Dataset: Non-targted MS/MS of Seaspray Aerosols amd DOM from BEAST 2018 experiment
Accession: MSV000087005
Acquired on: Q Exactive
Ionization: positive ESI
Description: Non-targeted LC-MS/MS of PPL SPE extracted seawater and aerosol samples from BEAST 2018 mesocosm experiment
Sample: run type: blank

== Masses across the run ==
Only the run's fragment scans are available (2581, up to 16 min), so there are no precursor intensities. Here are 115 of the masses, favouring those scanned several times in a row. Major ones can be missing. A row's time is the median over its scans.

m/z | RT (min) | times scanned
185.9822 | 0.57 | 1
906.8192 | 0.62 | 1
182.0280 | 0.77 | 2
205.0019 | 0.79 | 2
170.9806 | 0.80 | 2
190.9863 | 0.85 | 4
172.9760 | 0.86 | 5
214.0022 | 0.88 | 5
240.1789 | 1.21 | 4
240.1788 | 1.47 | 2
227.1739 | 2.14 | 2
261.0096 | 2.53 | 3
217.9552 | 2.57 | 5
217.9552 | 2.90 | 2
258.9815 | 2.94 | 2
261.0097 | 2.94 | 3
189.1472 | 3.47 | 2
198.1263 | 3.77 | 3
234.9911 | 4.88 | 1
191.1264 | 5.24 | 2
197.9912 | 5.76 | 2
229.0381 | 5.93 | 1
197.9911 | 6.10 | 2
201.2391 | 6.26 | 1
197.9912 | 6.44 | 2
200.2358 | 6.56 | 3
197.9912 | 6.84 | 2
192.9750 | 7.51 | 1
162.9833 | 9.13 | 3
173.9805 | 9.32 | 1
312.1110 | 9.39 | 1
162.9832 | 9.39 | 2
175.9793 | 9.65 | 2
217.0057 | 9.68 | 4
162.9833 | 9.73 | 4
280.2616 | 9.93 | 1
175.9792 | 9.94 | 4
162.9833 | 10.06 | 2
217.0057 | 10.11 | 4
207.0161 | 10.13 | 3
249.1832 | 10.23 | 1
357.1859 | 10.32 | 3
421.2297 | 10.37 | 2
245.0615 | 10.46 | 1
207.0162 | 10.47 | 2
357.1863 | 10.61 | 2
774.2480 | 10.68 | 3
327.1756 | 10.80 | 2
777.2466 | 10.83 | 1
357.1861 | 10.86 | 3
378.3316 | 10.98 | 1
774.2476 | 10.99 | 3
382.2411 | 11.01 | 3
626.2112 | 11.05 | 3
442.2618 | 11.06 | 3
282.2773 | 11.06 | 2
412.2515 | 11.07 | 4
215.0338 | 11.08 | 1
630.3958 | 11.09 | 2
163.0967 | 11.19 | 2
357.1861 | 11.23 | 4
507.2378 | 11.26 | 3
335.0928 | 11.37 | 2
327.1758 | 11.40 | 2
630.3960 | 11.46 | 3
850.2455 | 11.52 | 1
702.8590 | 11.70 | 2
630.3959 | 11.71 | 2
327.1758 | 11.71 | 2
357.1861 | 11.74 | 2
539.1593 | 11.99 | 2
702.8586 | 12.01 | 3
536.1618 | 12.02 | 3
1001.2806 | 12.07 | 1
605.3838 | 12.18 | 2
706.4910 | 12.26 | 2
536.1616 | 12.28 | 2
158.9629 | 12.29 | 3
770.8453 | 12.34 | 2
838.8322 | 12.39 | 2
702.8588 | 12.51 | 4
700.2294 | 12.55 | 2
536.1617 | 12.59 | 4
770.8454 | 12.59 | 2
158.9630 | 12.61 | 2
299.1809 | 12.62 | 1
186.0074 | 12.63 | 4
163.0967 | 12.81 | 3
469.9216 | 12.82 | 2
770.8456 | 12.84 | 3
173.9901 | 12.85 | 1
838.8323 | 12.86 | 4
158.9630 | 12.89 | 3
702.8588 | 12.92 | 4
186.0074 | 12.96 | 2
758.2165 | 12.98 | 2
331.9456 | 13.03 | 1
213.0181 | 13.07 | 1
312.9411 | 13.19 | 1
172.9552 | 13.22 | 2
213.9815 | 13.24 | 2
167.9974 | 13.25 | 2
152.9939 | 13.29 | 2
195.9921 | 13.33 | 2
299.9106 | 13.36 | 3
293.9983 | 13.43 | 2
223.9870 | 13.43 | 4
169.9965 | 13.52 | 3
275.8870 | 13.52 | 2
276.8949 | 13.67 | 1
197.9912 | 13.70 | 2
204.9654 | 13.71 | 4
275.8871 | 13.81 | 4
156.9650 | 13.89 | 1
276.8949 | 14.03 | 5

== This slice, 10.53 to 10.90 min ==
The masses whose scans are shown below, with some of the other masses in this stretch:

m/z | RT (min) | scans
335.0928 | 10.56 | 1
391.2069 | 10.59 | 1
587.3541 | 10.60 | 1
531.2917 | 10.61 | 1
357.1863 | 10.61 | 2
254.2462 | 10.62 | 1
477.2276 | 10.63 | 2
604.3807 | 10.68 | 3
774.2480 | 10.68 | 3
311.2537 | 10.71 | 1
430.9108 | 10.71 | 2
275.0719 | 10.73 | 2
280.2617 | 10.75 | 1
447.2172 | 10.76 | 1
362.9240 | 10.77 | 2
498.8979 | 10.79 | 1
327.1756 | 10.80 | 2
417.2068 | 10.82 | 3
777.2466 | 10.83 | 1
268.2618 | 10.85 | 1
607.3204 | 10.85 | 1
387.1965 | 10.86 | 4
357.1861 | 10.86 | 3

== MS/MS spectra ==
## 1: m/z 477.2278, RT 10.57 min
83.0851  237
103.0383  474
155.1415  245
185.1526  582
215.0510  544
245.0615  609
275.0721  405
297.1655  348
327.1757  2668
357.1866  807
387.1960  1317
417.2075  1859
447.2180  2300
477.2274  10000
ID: Ion formula probably C20H38NaO11+.
Annotated peaks: 83.0851 = C6H11+; 103.0383 = C4H7O3+; 155.1415 = C10H19O+; 185.1526 = C11H21O2+; 215.0510 = C7H12NaO6+; 245.0615 = C8H14NaO7+; 275.0721 = C9H16NaO8+; 297.1655 = C14H26NaO5+; 327.1757 = C15H28NaO6+; 357.1866 = C16H30NaO7+; 387.1960 = C17H32NaO8+ (C3H6O3 lost); 417.2075 = C18H34NaO9+ (C2H4O2 lost); 447.2180 = C19H36NaO10+ (CH2O lost); 477.2274 = C20H38NaO11+ precursor

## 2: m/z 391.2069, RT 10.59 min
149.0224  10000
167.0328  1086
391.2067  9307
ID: Ion formula probably C20H32NaO6+.
Annotated peaks: 149.0224 = C8H5O3+; 167.0328 = C8H7O4+; 391.2067 = C20H32NaO6+ precursor

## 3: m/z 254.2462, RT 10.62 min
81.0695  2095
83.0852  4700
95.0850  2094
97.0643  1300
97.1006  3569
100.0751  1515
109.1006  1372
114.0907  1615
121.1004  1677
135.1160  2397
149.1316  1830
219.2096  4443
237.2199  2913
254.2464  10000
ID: C16H32NO+; most likely C16H31NO as [M+H]+. No structure assigned. Class: Fatty Acyls.
Annotated peaks: 81.0695 = C6H9+; 83.0852 = C6H11+; 95.0850 = C7H11+; 97.0643 = C6H9O+; 97.1006 = C7H13+; 100.0751 = C5H10NO+; 109.1006 = C8H13+; 114.0907 = C6H12NO+; 121.1004 = C9H13+; 135.1160 = C10H15+; 219.2096 = C16H27+ (H2O + NH3 lost); 237.2199 = C16H29O+ (NH3 lost); 254.2464 = C16H32NO+ precursor

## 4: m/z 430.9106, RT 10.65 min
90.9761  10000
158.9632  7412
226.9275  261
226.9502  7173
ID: Likely salt cluster ion.

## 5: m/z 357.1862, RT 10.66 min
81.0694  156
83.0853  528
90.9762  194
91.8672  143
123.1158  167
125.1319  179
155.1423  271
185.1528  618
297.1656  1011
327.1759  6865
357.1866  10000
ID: Ion formula probably C16H30NaO7+.
Annotated peaks: 83.0853 = C6H11+; 185.1528 = C11H21O2+; 297.1656 = C14H26NaO5+ (C2H4O2 lost); 327.1759 = C15H28NaO6+ (CH2O lost); 357.1866 = C16H30NaO7+ precursor

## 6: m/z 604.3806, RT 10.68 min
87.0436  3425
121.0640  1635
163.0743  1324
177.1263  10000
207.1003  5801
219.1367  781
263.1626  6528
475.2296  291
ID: Likely Cc1cc(CCC(=O)OCCOCCOCCOC(=O)CCc2cc(C)c(O)c(C(C)(C)C)c2)cc(C(C)(C)C)c1O (C34H50O8, [M+NH4]+).
Annotated peaks: 87.0436 = C4H7O2+; 121.0640 = C8H9O+; 163.0743 = C10H11O2+; 177.1263 = C12H17O+; 207.1003 = C12H15O3+; 219.1367 = C14H19O2+; 263.1626 = C16H23O3+
Structure candidates for C34H50O8 [M+NH4]+, most likely first: 85% Cc1cc(CCC(=O)OCCOCCOCCOC(=O)CCc2cc(C)c(O)c(C(C)(C)C)c2)cc(C(C)(C)C)c1O; 15% other

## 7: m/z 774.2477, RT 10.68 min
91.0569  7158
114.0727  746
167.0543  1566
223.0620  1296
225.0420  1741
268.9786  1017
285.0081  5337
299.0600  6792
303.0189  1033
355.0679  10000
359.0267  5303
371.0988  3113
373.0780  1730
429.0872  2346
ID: Likely siloxane background ion.

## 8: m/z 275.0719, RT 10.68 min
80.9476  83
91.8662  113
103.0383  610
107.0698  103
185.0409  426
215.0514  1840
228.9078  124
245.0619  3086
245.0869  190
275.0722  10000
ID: Ion formula probably C9H16NaO8+.
Annotated peaks: 103.0383 = C4H7O3+; 185.0409 = C6H10NaO5+ (C3H6O3 lost); 215.0514 = C7H12NaO6+ (C2H4O2 lost); 245.0619 = C8H14NaO7+ (CH2O lost); 275.0722 = C9H16NaO8+ precursor
Structure candidates for C9H16O8 [M+Na]+, most likely first: 28% acetyloxymethoxymethoxymethoxymethoxymethyl acetate, CC(=O)OCOCOCOCOCOC(C)=O; 72% other

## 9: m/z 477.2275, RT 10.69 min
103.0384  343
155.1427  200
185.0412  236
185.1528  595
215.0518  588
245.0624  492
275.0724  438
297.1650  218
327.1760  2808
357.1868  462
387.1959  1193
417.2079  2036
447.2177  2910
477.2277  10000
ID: Ion formula probably C20H38NaO11+.
Annotated peaks: 103.0384 = C4H7O3+; 155.1427 = C10H19O+; 185.0412 = C6H10NaO5+; 185.1528 = C11H21O2+; 215.0518 = C7H12NaO6+; 245.0624 = C8H14NaO7+; 275.0724 = C9H16NaO8+; 297.1650 = C14H26NaO5+; 327.1760 = C15H28NaO6+; 357.1868 = C16H30NaO7+; 387.1959 = C17H32NaO8+ (C3H6O3 lost); 417.2079 = C18H34NaO9+ (C2H4O2 lost); 447.2177 = C19H36NaO10+ (CH2O lost); 477.2277 = C20H38NaO11+ precursor

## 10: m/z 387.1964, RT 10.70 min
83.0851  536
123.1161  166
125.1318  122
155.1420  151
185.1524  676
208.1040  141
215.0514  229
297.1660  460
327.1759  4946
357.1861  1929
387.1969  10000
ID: Ion formula probably C17H32NaO8+.
Annotated peaks: 83.0851 = C6H11+; 185.1524 = C11H21O2+; 215.0514 = C7H12NaO6+; 297.1660 = C14H26NaO5+ (C3H6O3 lost); 327.1759 = C15H28NaO6+ (C2H4O2 lost); 357.1861 = C16H30NaO7+ (CH2O lost); 387.1969 = C17H32NaO8+ precursor

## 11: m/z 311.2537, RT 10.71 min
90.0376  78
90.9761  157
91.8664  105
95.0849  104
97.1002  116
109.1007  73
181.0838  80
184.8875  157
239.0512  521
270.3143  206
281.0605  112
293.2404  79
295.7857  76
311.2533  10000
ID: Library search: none. Formula: undetermined.

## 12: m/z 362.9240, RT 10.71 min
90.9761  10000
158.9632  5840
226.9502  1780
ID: Likely salt cluster ion.

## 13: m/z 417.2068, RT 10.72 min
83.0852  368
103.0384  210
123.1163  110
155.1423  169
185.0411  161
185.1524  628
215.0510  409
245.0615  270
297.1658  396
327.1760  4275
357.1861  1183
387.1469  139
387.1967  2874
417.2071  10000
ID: Ion formula probably C18H34NaO9+. Another ion of the same compound would help confirm this.
Annotated peaks: 83.0852 = C6H11+; 103.0384 = C4H7O3+; 185.1524 = C11H21O2+; 215.0510 = C7H12NaO6+; 245.0615 = C8H14NaO7+; 297.1658 = C14H26NaO5+; 327.1760 = C15H28NaO6+ (C3H6O3 lost); 357.1861 = C16H30NaO7+ (C2H4O2 lost); 387.1967 = C17H32NaO8+ (CH2O lost); 417.2071 = C18H34NaO9+ precursor

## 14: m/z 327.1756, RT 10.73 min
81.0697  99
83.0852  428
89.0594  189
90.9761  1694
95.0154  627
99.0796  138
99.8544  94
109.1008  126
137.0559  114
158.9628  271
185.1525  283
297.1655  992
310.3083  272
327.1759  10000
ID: Ion formula probably C15H28NaO6+. This scan alone may not settle the call.

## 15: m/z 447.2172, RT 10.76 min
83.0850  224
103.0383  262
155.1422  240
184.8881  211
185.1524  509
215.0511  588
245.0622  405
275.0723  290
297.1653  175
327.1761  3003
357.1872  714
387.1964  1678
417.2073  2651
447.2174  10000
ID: Ion formula probably C19H36NaO10+. Another ion of the same compound would help confirm this.
Annotated peaks: 83.0850 = C6H11+; 103.0383 = C4H7O3+; 155.1422 = C10H19O+; 185.1524 = C11H21O2+; 215.0511 = C7H12NaO6+; 245.0622 = C8H14NaO7+; 275.0723 = C9H16NaO8+; 297.1653 = C14H26NaO5+; 327.1761 = C15H28NaO6+; 387.1964 = C17H32NaO8+ (C2H4O2 lost); 417.2073 = C18H34NaO9+ (CH2O lost); 447.2174 = C19H36NaO10+ precursor

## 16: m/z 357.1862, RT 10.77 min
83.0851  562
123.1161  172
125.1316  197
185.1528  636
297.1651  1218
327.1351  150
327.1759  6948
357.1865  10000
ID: Ion formula probably C16H30NaO7+.
Annotated peaks: 83.0851 = C6H11+; 185.1528 = C11H21O2+; 297.1651 = C14H26NaO5+ (C2H4O2 lost); 327.1759 = C15H28NaO6+ (CH2O lost); 357.1865 = C16H30NaO7+ precursor

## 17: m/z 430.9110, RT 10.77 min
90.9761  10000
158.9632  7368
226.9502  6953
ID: Likely salt cluster ion.

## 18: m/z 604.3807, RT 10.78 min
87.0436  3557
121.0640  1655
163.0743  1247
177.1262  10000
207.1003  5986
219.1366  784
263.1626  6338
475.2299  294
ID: Likely Cc1cc(CCC(=O)OCCOCCOCCOC(=O)CCc2cc(C)c(O)c(C(C)(C)C)c2)cc(C(C)(C)C)c1O (C34H50O8, [M+NH4]+). Class: Benzene and substituted derivatives.
Annotated peaks: 87.0436 = C4H7O2+; 121.0640 = C8H9O+; 163.0743 = C10H11O2+; 177.1262 = C12H17O+; 207.1003 = C12H15O3+; 219.1366 = C14H19O2+; 263.1626 = C16H23O3+
Structure candidates for C34H50O8 [M+NH4]+, most likely first: 85% Cc1cc(CCC(=O)OCCOCCOCCOC(=O)CCc2cc(C)c(O)c(C(C)(C)C)c2)cc(C(C)(C)C)c1O; 15% other

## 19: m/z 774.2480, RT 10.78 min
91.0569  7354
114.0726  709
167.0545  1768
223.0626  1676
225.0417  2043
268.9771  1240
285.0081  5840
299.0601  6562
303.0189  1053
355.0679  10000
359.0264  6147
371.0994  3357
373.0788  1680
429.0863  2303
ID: Likely siloxane background ion.

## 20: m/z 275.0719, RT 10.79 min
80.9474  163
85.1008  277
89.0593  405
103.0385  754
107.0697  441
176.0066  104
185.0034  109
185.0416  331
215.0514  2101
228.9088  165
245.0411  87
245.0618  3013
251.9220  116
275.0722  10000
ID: Ion formula probably C9H16NaO8+.
Annotated peaks: 85.1008 = C6H13+; 89.0593 = C4H9O2+; 103.0385 = C4H7O3+; 107.0697 = C4H11O3+; 185.0416 = C6H10NaO5+ (C3H6O3 lost); 215.0514 = C7H12NaO6+ (C2H4O2 lost); 245.0618 = C8H14NaO7+ (CH2O lost); 275.0722 = C9H16NaO8+ precursor
Structure candidates for C9H16O8 [M+Na]+, most likely first: 28% acetyloxymethoxymethoxymethoxymethoxymethyl acetate, CC(=O)OCOCOCOCOCOC(C)=O; 72% other

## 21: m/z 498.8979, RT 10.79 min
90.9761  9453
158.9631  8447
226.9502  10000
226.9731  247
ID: Likely salt cluster ion.

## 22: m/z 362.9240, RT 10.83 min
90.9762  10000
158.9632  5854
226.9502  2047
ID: Likely salt cluster ion.

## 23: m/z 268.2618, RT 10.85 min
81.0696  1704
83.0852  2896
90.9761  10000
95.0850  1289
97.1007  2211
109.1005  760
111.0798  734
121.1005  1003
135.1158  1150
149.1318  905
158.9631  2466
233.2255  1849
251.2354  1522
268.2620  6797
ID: Ion formula probably C17H34NO+.
Annotated peaks: 81.0696 = C6H9+; 83.0852 = C6H11+; 95.0850 = C7H11+; 97.1007 = C7H13+; 109.1005 = C8H13+; 111.0798 = C7H11O+; 121.1005 = C9H13+; 135.1158 = C10H15+; 233.2255 = C17H29+ (H2O + NH3 lost); 251.2354 = C17H31O+ (NH3 lost); 268.2620 = C17H34NO+ precursor

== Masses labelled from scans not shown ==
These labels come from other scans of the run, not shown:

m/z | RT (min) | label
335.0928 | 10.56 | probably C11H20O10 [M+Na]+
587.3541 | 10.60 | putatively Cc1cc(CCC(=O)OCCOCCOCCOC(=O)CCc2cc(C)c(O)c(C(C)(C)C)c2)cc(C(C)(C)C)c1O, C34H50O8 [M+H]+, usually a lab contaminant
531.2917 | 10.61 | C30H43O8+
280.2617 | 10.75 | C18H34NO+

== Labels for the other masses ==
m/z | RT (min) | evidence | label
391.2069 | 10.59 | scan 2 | tentatively C20H32NaO6+
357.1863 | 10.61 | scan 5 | tentatively C16H30NaO7+
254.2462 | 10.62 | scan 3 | probably C16H31NO [M+H]+
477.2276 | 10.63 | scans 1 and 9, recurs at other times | tentatively C20H38NaO11+ (perhaps background, or a peak's tail)
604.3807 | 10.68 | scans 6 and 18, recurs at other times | likely Cc1cc(CCC(=O)OCCOCCOCCOC(=O)CCc2cc(C)c(O)c(C(C)(C)C)c2)cc(C(C)(C)C)c1O, C34H50O8 [M+NH4]+, usually a lab contaminant (perhaps background, or a peak's tail)
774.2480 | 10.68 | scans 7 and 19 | probably a siloxane background ion
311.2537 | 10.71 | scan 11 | unknown
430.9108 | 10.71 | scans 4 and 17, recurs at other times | probably a salt cluster ion (perhaps background, or a peak's tail)
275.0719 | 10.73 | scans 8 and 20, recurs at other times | tentatively C9H16NaO8+ (perhaps background, or a peak's tail)
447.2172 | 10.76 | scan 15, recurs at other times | tentatively C19H36NaO10+ (perhaps background, or a peak's tail)
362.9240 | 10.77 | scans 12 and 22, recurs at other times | probably a salt cluster ion (perhaps background, or a peak's tail)
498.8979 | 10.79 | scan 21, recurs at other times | probably a salt cluster ion (perhaps background, or a peak's tail)
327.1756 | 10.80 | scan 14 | tentatively C15H28NaO6+
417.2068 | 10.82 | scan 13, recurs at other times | tentatively C18H34NaO9+ (perhaps background, or a peak's tail)
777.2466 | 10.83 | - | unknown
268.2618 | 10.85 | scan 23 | tentatively C17H34NO+
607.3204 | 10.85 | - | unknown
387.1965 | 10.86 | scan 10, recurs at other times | tentatively C17H32NaO8+ (perhaps background, or a peak's tail)
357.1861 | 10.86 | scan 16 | tentatively C16H30NaO7+